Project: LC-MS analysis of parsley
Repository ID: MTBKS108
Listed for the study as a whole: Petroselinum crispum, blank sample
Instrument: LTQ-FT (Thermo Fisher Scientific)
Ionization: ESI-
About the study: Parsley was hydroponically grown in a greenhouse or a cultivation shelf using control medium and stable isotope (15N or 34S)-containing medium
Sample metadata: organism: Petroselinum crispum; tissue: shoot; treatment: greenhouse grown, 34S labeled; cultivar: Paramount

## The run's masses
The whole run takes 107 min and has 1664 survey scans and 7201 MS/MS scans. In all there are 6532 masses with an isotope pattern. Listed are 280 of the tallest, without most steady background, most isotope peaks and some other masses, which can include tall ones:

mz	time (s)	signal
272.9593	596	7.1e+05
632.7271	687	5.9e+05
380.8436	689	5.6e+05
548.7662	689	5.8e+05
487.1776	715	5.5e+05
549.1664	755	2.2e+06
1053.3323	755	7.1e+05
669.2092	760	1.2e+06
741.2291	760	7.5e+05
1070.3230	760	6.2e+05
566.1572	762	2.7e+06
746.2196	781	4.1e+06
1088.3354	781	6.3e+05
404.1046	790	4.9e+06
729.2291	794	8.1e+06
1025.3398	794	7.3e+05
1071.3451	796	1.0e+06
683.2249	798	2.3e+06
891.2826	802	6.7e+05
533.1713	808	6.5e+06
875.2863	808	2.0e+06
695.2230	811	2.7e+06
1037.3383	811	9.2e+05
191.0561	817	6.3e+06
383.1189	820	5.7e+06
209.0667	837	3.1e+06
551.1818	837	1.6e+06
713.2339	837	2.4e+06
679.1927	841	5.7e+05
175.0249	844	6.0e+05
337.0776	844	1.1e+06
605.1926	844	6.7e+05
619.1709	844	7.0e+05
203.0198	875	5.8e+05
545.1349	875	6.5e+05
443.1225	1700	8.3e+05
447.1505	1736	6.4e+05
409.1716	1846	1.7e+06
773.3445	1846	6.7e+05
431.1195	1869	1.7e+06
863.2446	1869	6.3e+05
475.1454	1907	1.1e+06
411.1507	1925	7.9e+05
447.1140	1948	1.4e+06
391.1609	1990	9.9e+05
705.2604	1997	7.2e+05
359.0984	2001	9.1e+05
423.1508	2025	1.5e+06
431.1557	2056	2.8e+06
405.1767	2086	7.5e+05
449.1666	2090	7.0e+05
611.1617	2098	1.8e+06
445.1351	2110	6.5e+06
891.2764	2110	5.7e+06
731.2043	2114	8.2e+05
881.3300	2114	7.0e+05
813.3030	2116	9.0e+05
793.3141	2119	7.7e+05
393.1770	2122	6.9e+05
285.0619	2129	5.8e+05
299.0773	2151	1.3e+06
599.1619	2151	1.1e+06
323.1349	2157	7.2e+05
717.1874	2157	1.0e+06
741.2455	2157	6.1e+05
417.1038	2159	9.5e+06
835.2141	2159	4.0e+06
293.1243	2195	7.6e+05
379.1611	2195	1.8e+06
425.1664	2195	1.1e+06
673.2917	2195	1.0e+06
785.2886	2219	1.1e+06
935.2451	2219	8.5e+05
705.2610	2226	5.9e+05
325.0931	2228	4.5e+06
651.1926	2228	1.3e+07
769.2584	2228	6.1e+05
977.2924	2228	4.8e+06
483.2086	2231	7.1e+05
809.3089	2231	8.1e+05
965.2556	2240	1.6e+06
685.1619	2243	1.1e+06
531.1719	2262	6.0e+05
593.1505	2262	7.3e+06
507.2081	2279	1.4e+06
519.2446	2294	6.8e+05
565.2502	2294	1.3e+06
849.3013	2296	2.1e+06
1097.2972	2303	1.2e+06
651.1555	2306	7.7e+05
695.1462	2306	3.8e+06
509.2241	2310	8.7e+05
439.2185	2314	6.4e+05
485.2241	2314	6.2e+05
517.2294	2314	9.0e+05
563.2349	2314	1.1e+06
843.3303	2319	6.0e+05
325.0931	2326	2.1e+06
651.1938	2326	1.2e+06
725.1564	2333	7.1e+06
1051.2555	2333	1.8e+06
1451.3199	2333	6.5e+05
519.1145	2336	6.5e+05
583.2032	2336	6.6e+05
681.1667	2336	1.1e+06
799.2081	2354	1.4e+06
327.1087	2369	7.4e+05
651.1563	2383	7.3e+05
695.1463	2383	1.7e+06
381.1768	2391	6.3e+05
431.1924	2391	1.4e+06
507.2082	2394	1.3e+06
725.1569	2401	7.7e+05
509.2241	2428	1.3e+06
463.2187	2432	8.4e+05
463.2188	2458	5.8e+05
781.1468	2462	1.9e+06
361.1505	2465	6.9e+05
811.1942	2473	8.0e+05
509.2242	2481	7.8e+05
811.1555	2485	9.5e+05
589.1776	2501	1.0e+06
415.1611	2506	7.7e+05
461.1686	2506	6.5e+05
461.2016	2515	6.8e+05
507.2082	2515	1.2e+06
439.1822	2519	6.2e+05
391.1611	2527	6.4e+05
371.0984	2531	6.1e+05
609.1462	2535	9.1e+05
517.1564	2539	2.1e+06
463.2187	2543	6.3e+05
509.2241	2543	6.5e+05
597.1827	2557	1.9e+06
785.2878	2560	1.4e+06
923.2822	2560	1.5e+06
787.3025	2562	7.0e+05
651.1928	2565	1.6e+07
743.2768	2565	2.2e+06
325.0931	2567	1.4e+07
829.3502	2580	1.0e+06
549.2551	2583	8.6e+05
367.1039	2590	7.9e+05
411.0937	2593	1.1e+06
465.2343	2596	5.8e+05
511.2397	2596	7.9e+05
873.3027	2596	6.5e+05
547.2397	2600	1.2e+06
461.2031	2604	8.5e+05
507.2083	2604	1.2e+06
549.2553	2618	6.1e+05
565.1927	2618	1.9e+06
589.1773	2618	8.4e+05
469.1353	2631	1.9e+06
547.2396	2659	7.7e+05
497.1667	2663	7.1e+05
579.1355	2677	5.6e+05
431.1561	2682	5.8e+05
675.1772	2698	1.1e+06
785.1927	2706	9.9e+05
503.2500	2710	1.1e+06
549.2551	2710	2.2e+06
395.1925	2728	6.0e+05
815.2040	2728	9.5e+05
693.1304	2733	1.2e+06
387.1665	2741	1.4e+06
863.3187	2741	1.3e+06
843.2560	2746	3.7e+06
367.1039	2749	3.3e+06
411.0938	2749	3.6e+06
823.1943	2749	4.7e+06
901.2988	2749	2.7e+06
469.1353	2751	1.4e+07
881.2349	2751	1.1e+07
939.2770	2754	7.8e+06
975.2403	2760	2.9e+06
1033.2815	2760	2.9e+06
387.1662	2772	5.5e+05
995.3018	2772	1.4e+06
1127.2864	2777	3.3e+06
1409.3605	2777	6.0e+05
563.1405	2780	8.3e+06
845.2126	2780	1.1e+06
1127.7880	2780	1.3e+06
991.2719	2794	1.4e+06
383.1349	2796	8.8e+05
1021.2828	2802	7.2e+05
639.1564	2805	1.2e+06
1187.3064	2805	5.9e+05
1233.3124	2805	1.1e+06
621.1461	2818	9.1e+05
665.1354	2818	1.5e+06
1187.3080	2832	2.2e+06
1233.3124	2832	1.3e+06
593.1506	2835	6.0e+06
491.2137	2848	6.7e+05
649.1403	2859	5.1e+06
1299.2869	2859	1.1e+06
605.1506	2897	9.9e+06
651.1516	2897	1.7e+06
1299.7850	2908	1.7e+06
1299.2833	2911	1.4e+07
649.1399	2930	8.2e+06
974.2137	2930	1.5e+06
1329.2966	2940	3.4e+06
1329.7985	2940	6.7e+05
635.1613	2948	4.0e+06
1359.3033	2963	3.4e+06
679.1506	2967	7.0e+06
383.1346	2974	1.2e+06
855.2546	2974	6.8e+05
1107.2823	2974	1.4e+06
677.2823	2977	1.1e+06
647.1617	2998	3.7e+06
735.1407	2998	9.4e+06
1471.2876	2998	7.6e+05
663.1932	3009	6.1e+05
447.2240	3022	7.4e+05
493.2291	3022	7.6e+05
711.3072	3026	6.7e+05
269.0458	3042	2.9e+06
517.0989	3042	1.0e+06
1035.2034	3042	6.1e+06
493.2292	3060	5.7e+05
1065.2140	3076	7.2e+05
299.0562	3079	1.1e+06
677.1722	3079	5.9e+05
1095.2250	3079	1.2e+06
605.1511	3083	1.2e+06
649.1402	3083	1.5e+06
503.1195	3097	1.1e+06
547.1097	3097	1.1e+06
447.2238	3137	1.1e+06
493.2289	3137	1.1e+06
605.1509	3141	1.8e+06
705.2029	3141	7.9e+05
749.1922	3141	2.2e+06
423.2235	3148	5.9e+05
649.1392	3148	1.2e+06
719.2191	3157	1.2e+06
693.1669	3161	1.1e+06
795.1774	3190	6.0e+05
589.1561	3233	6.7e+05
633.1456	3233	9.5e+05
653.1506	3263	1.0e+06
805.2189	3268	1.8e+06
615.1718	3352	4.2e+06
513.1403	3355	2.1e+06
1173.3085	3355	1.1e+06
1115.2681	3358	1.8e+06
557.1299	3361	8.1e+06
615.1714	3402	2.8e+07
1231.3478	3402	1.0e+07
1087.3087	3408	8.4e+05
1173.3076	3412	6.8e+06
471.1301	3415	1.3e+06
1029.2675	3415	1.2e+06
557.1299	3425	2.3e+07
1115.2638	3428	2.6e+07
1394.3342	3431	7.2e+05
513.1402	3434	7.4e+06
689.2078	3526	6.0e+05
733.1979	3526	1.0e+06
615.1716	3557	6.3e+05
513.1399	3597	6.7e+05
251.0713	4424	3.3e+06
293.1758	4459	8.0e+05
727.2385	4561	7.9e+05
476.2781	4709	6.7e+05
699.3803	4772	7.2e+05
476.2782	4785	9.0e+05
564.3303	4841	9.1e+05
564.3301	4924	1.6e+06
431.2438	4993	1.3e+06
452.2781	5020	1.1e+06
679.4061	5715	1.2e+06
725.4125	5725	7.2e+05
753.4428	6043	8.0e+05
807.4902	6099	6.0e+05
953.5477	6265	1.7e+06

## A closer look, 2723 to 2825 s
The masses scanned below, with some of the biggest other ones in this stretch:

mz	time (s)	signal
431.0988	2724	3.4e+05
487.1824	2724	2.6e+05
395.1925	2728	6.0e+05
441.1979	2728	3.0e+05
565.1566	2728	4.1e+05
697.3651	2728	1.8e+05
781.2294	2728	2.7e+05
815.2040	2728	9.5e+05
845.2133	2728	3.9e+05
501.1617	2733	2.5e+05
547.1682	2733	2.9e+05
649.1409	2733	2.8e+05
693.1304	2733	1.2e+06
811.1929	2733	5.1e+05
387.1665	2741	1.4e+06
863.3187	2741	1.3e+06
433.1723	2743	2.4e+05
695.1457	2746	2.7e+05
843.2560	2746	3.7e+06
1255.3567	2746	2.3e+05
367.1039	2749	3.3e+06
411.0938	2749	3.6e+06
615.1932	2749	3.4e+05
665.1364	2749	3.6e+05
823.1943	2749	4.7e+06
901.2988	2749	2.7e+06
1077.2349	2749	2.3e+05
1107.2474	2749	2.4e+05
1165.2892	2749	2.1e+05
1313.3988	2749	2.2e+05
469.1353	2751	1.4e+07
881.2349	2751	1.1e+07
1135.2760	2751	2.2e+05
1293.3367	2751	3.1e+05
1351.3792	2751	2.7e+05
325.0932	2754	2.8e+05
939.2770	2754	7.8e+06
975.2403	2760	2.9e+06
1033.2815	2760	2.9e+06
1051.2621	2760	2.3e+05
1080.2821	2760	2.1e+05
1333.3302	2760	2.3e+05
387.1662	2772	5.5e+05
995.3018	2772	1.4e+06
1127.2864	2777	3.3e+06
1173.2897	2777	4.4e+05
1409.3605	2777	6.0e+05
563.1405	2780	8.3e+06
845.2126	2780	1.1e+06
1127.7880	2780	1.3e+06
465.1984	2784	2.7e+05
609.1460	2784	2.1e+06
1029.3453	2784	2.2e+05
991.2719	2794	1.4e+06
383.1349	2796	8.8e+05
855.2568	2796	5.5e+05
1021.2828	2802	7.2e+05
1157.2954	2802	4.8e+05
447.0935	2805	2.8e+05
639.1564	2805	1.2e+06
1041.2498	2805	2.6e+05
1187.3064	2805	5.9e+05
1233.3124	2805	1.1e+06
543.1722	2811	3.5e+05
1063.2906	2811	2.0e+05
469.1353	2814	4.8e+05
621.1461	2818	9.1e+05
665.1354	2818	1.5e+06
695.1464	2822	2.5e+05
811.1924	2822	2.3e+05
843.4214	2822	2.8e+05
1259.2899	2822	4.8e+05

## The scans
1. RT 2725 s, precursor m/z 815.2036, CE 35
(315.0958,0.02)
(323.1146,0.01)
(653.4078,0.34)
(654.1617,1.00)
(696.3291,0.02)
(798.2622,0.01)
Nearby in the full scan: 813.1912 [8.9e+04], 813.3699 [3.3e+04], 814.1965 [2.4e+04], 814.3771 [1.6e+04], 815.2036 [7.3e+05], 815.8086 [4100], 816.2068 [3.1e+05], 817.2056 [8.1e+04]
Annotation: Best ion formula, uncertain: C38H39O20-.
Peak formulas, by exact mass: 654.1617: C32H30O15-•

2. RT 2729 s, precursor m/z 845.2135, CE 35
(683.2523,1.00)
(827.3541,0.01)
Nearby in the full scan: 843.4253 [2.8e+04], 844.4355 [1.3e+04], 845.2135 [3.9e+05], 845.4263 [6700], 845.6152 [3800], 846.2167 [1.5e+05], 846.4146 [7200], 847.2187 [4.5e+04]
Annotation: Composition C39H41O21-; not identified further. This scan alone may not settle the call. Much of the strong signal is not assigned to this ion.

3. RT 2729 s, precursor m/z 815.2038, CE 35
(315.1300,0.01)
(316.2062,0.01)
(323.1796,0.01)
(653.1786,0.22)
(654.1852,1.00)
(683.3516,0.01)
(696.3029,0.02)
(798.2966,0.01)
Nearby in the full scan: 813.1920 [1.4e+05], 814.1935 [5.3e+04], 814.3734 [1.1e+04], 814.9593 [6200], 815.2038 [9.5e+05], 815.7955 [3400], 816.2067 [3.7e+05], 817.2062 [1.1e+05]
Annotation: Best ion formula, uncertain: C38H39O20-. This scan alone may not settle the call.

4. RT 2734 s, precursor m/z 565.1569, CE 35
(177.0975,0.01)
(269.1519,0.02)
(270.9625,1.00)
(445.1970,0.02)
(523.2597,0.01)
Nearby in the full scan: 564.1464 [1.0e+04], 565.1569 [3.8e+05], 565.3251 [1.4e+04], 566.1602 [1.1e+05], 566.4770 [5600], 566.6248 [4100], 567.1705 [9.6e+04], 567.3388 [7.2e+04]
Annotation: Candidate ion formulas, none certain: C18H35N2O14P2- 0.19. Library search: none.

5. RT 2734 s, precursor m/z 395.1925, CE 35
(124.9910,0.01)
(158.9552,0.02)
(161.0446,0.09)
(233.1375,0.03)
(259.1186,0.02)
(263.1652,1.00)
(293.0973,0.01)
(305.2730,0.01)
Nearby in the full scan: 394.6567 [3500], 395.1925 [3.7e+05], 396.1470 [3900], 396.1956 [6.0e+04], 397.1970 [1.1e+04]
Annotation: Best ion formula, uncertain: C17H31O10-. Another ion of the same compound would help confirm this.
Peak formulas, by exact mass: 161.0446: C6H9O5-; 263.1652: C16H23O3-

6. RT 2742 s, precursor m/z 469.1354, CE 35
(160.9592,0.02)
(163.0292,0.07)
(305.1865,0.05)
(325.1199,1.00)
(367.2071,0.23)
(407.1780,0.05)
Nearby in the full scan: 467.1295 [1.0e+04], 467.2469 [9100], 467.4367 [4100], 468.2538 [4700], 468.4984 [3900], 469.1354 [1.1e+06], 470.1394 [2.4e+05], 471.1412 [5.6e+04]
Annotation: Composition C21H25O12-; not identified further. This scan alone may not settle the call. Much of the strong signal is not assigned to this ion.

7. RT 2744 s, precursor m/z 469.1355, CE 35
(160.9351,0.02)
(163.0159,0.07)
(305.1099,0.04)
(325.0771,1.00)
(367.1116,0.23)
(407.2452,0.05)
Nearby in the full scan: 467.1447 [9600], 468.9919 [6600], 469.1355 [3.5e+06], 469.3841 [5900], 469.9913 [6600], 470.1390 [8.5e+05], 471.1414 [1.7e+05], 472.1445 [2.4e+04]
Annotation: Ion C21H25O12-, likely [M-H]- of C21H26O12; structure open. This scan alone may not settle the call.
Peak formulas, by exact mass: 325.0771: C11H17O11-

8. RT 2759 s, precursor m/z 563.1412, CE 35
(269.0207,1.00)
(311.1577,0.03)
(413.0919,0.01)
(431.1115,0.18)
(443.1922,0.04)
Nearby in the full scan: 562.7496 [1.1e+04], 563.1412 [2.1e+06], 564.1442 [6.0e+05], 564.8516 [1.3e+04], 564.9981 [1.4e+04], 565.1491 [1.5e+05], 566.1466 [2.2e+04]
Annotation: Best ion formula, uncertain: C26H27O14-. This scan alone may not settle the call. Much of the strong signal is not assigned to this ion.

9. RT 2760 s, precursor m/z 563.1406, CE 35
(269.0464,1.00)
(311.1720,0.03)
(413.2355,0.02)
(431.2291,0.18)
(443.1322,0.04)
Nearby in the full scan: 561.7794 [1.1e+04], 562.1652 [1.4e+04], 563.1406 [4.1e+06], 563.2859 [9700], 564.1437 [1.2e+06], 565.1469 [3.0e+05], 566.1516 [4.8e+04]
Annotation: Ion C26H27O14-, likely [M-H]- of C26H28O14; structure open. This scan alone may not settle the call.
Peak formulas, by exact mass: 269.0464: C15H9O5-

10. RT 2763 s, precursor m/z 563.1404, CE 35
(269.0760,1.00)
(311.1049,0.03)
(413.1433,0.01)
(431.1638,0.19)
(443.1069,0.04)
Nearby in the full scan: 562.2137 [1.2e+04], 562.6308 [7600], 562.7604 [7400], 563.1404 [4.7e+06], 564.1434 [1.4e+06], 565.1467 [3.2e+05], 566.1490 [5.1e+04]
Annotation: Best ion formula, uncertain: C26H27O14-. This scan alone may not settle the call. Much of the strong signal is not assigned to this ion.

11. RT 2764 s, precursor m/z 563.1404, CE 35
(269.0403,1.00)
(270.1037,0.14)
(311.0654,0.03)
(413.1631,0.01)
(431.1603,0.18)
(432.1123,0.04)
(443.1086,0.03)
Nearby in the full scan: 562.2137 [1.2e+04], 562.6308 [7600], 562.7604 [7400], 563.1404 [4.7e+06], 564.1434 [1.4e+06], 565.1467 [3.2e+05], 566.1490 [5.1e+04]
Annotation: Ion C26H27O14-, likely [M-H]- of C26H28O14; structure open. This scan alone may not settle the call.

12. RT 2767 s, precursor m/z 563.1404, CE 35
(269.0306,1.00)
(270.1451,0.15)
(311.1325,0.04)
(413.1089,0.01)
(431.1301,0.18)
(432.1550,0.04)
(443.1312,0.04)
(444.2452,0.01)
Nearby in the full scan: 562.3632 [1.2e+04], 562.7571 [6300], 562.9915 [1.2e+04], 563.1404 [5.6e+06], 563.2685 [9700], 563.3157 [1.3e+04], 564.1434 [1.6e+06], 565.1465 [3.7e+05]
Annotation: Best ion formula, uncertain: C26H27O14-. This scan alone may not settle the call.
Peak formulas, by exact mass: 269.0306: C11H9O8-
Ranked candidates for C25H26O12 [M+HCOO]-: 6'-Malonyl-3-Glu Medicarpin (NMR), COc1ccc2c(c1)OC1c3ccc(OC4OC(COC(=O)CC(=O)O)C(O)C(O)C4O)cc3OCC21 (0.28); something else (0.72)

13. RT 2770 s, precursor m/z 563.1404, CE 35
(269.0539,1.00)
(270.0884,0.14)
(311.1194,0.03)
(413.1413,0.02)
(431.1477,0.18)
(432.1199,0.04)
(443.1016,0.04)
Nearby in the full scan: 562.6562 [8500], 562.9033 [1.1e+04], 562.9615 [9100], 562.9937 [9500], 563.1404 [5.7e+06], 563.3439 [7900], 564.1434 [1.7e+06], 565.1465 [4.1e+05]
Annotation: Composition C26H27O14-; not identified further. This scan alone may not settle the call.

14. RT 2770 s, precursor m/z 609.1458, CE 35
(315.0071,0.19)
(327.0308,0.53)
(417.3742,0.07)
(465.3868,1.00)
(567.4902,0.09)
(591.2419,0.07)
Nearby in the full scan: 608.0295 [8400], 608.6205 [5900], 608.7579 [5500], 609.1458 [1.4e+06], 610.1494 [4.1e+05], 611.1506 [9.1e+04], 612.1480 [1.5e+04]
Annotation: Elutes with scan 9, and the two masses fit one molecule, C26H28O14, as [M-H]- there and [M+HCOO]- here. That would make the ion C27H29O16-.

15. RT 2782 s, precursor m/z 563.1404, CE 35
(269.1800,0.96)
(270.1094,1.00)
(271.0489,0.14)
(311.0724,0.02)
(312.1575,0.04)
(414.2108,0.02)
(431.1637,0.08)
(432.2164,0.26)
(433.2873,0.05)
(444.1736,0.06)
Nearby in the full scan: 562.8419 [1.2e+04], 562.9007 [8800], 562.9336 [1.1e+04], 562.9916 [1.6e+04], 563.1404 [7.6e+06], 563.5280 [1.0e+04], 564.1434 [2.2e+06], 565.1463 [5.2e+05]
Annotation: Best ion formula, uncertain: C26H27O14-. This scan alone may not settle the call. Much of the strong signal is not assigned to this ion.

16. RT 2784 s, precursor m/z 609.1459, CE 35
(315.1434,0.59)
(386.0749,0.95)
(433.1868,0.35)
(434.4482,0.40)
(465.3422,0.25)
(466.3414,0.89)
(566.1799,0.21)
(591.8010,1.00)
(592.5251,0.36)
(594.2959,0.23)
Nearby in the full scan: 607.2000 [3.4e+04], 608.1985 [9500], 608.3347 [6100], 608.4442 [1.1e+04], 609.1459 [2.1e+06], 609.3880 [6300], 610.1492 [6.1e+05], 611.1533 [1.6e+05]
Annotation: This mass peaks at the same time as that of scan 9, and the two masses fit one molecule, C26H28O14, as [M-H]- there and [M+HCOO]- here. So this ion is probably C27H29O16-.

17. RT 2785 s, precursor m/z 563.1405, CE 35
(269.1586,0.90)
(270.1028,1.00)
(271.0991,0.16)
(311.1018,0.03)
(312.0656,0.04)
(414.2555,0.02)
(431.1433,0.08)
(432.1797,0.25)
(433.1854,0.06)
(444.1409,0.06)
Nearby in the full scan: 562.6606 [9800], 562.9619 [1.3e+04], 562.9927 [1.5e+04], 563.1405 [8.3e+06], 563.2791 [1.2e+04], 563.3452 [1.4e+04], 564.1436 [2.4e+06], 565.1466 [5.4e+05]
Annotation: Composition C26H27O14-; not identified further. This scan alone may not settle the call.

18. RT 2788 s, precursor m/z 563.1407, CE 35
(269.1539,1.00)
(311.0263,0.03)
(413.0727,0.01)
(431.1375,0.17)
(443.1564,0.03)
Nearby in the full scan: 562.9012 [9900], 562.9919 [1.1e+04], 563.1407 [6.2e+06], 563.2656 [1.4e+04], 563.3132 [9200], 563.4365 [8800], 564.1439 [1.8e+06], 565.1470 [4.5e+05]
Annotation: Composition C26H27O14-; not identified further. This scan alone may not settle the call.
Peak formulas, by exact mass: 269.1539: C18H21O2-
Ranked candidates for C26H28O14 [M-H]-: Apiin, O=c1cc(-c2ccc(O)cc2)oc2cc(OC3OC(CO)C(O)C(O)C3OC3OCC(O)(CO)C3O)cc(O)c12 (0.12); something else (0.88)

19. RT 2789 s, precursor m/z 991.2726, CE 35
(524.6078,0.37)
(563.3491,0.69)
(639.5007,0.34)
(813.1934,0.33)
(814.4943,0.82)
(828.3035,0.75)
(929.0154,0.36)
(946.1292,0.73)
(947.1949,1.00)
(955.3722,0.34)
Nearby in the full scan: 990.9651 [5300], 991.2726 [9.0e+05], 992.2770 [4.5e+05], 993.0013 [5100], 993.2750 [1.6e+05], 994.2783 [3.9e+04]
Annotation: Best ion formula, uncertain: C45H51O25-. This scan alone may not settle the call. Much of the strong signal is not assigned to this ion.

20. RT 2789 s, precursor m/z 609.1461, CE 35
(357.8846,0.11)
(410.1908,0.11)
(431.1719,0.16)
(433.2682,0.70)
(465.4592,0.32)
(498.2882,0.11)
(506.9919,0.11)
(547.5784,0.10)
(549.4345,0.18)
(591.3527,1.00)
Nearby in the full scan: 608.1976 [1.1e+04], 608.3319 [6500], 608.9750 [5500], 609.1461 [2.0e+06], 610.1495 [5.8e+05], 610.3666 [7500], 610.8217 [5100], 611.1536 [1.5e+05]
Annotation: This mass peaks at the same time as that of scan 9, and the two masses fit one molecule, C26H28O14, as [M-H]- there and [M+HCOO]- here. That would make the ion C27H29O16-.

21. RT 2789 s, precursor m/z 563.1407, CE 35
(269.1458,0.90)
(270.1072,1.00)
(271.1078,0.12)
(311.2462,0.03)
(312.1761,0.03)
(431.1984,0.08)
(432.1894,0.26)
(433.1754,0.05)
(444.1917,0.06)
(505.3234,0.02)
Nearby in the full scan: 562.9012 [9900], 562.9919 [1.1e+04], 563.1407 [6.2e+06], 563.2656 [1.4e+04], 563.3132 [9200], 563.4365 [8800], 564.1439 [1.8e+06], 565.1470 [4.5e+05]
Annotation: Best ion formula, uncertain: C26H27O14-. This scan alone may not settle the call. Much of the strong signal is not assigned to this ion.

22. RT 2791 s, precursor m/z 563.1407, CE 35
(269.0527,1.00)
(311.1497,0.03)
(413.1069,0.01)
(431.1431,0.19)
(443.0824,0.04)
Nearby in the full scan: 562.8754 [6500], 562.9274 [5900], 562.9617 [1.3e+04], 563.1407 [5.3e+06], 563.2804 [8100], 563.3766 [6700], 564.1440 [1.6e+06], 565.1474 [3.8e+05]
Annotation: Best ion formula, uncertain: C26H27O14-.
Peak formulas, by exact mass: 269.0527: C8H13O10-
Ranked candidates for C26H28O14 [M-H]-: Apiin, O=c1cc(-c2ccc(O)cc2)oc2cc(OC3OC(CO)C(O)C(O)C3OC3OCC(O)(CO)C3O)cc(O)c12 (0.26); something else (0.74)

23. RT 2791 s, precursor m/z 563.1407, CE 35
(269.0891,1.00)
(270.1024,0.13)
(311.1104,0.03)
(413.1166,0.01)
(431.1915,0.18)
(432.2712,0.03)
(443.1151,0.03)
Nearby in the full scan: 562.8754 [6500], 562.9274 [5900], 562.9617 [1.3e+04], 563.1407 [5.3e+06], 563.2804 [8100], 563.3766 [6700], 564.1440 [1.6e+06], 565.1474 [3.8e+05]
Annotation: Best ion formula, uncertain: C26H27O14-. This scan alone may not settle the call.

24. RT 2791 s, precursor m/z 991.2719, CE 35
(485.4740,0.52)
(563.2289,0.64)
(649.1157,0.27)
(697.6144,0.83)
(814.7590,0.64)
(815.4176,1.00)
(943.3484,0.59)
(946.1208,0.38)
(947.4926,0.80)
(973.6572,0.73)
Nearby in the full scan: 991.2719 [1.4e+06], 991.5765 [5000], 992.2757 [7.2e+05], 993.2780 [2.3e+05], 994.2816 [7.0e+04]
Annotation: Best ion formula, uncertain: C45H51O25-. Much of the strong signal is not assigned to this ion.

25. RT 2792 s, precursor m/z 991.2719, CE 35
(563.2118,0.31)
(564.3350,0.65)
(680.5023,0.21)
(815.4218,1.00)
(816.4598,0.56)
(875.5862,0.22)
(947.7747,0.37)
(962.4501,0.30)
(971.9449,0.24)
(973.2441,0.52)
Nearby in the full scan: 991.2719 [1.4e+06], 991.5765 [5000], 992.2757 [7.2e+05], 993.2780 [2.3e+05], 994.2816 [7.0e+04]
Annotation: Best ion formula, uncertain: C45H51O25-. This scan alone may not settle the call. Much of the strong signal is not assigned to this ion.

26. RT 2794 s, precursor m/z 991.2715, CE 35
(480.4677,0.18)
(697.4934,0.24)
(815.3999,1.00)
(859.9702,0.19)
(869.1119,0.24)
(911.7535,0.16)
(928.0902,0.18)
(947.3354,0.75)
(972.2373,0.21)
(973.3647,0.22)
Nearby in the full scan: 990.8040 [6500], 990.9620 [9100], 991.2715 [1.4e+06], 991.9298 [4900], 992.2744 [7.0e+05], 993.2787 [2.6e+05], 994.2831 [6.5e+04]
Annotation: Ion C45H51O25-, likely [M+CH3COO]- of C43H48O23; structure open. Much of the strong signal is not assigned to this ion.

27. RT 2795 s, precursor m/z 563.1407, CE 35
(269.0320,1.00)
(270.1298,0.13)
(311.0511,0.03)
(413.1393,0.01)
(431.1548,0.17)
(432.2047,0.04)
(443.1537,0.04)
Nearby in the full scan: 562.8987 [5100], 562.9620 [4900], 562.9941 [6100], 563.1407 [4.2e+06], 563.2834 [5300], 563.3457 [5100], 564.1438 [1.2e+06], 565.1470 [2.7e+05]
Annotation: Best ion formula, uncertain: C26H27O14-. This scan alone may not settle the call.

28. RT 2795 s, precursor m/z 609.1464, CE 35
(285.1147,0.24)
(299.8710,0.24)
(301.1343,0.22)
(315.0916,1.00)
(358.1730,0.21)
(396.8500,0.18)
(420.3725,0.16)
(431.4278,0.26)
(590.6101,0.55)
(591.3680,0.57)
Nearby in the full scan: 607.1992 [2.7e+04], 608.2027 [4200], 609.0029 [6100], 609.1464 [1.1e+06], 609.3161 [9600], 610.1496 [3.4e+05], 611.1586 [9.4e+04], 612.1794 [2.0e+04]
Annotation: This mass peaks at the same time as that of scan 9, and the two masses fit one molecule, C26H28O14, as [M-H]- there and [M+HCOO]- here. So this ion is probably C27H29O16-.

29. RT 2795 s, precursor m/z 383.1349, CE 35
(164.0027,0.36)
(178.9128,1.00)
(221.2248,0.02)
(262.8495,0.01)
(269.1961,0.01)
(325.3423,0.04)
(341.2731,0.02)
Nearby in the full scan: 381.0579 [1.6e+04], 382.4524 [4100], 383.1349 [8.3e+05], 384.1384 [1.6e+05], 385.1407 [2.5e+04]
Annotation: Best ion formula, uncertain: C18H23O9-. This scan alone may not settle the call. Much of the strong signal is not assigned to this ion.

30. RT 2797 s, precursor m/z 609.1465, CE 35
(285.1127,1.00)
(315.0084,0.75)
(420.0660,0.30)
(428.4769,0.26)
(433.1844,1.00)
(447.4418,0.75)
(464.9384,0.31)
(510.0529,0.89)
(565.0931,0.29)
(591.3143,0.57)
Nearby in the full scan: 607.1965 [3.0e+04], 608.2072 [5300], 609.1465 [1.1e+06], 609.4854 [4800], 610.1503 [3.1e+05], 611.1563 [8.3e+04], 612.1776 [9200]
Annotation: This mass peaks at the same time as that of scan 9, and together they fit one molecule, C26H28O14, as [M-H]- there and [M+HCOO]- here. The ion is then C27H29O16-.

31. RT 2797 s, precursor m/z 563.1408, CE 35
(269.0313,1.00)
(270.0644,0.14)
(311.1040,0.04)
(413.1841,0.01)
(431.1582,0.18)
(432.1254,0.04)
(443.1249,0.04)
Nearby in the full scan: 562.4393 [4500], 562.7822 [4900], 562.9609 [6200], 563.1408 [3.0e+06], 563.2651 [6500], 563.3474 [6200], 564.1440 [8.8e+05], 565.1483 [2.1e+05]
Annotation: Composition C26H27O14-; not identified further. This scan alone may not settle the call.
Peak formulas, by exact mass: 269.0313: C11H9O8-
Ranked candidates for C26H28O14 [M-H]-: Apiin, O=c1cc(-c2ccc(O)cc2)oc2cc(OC3OC(CO)C(O)C(O)C3OC3OCC(O)(CO)C3O)cc(O)c12 (0.12); something else (0.88)

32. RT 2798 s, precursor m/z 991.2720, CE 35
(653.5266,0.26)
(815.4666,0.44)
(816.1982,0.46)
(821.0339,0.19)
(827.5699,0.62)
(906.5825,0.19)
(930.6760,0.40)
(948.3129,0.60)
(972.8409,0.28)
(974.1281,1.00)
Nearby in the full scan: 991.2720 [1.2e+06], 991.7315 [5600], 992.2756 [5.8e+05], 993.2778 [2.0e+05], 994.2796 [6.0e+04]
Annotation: Best ion formula, uncertain: C45H51O25-. Much of the strong signal is not assigned to this ion.

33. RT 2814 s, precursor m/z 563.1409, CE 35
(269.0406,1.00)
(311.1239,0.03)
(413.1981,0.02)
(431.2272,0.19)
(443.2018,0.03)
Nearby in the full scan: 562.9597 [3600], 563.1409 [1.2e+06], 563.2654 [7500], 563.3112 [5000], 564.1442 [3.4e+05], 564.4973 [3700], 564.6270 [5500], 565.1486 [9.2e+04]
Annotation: Best ion formula, uncertain: C26H27O14-.
Ranked candidates for C26H28O14 [M-H]-: Apiin, O=c1cc(-c2ccc(O)cc2)oc2cc(OC3OC(CO)C(O)C(O)C3OC3OCC(O)(CO)C3O)cc(O)c12 (0.13); something else (0.87)

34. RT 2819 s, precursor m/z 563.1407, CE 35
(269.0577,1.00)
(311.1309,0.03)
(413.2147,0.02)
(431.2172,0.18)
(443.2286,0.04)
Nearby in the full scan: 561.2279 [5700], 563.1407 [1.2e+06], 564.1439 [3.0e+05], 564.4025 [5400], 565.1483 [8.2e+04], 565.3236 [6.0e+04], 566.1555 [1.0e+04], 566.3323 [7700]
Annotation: Best ion formula, uncertain: C26H27O14-. This scan alone may not settle the call. Much of the strong signal is not assigned to this ion.

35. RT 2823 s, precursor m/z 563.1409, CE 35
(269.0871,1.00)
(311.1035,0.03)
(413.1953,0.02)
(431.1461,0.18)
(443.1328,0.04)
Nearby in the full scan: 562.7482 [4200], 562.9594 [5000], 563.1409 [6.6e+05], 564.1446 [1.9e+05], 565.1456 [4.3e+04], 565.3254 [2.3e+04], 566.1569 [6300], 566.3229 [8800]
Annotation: Composition C26H27O14-; not identified further.
Peak formulas, by exact mass: 269.0871: C9H17O9-
Ranked candidates for C25H26O12 [M+HCOO]-: 6'-Malonyl-3-Glu Medicarpin (NMR), COc1ccc2c(c1)OC1c3ccc(OC4OC(COC(=O)CC(=O)O)C(O)C(O)C4O)cc3OCC21 (0.30); something else (0.70)

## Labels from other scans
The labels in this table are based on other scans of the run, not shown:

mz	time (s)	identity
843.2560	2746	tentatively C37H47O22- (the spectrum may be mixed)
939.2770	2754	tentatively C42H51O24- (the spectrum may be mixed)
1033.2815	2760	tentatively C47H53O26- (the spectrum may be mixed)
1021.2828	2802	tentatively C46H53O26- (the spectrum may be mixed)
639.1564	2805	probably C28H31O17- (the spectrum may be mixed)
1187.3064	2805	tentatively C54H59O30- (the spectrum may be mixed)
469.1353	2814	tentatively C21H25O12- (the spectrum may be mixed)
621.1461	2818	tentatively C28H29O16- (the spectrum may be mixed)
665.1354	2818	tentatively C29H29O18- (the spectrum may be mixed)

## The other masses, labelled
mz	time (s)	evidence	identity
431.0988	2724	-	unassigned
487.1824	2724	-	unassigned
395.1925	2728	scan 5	tentatively C17H31O10-
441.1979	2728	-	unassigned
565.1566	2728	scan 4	unassigned
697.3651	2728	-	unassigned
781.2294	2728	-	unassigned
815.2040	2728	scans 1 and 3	tentatively C38H39O20-
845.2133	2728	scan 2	probably C39H41O21- (the spectrum may be mixed)
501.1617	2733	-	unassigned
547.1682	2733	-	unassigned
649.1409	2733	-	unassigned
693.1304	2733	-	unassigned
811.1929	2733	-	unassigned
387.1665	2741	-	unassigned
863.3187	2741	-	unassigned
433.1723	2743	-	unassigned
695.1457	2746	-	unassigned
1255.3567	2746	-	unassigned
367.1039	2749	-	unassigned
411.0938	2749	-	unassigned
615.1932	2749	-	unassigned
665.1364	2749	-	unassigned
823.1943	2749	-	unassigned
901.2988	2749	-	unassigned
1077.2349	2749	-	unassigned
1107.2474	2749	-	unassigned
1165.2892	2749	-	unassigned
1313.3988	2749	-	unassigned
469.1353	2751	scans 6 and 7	probably C21H26O12 [M-H]-
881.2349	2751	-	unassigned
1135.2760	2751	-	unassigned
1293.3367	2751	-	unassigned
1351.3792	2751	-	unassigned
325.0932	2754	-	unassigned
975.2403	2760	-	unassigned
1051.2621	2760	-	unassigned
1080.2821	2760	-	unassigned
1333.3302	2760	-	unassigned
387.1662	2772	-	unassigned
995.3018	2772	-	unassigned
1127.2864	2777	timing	probably [2M-H]- of the molecule that gives 563.1405 (C26H28O14)
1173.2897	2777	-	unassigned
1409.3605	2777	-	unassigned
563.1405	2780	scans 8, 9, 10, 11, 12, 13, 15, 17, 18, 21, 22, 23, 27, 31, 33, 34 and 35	probably C26H28O14 [M-H]-
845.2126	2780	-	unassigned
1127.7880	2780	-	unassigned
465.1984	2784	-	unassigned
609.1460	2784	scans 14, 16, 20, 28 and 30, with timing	probably [M+HCOO]- of the molecule that gives 563.1405 (C26H28O14)
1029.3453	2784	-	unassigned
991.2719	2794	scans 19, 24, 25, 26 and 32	probably C43H48O23 [M+CH3COO]- (the spectrum may be mixed)
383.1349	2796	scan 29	tentatively C18H23O9- (the spectrum may be mixed)
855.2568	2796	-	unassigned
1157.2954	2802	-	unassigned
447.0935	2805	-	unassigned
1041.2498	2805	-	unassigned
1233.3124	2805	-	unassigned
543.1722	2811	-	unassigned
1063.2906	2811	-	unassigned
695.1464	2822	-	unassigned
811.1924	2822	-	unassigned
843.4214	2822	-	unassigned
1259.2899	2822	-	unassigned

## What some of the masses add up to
- At 2780 s, 3 masses probably come from one molecule, C26H28O14: 563.1405 [M-H]-, 609.1460 [M+HCOO]- and 1127.2864 [2M-H]-.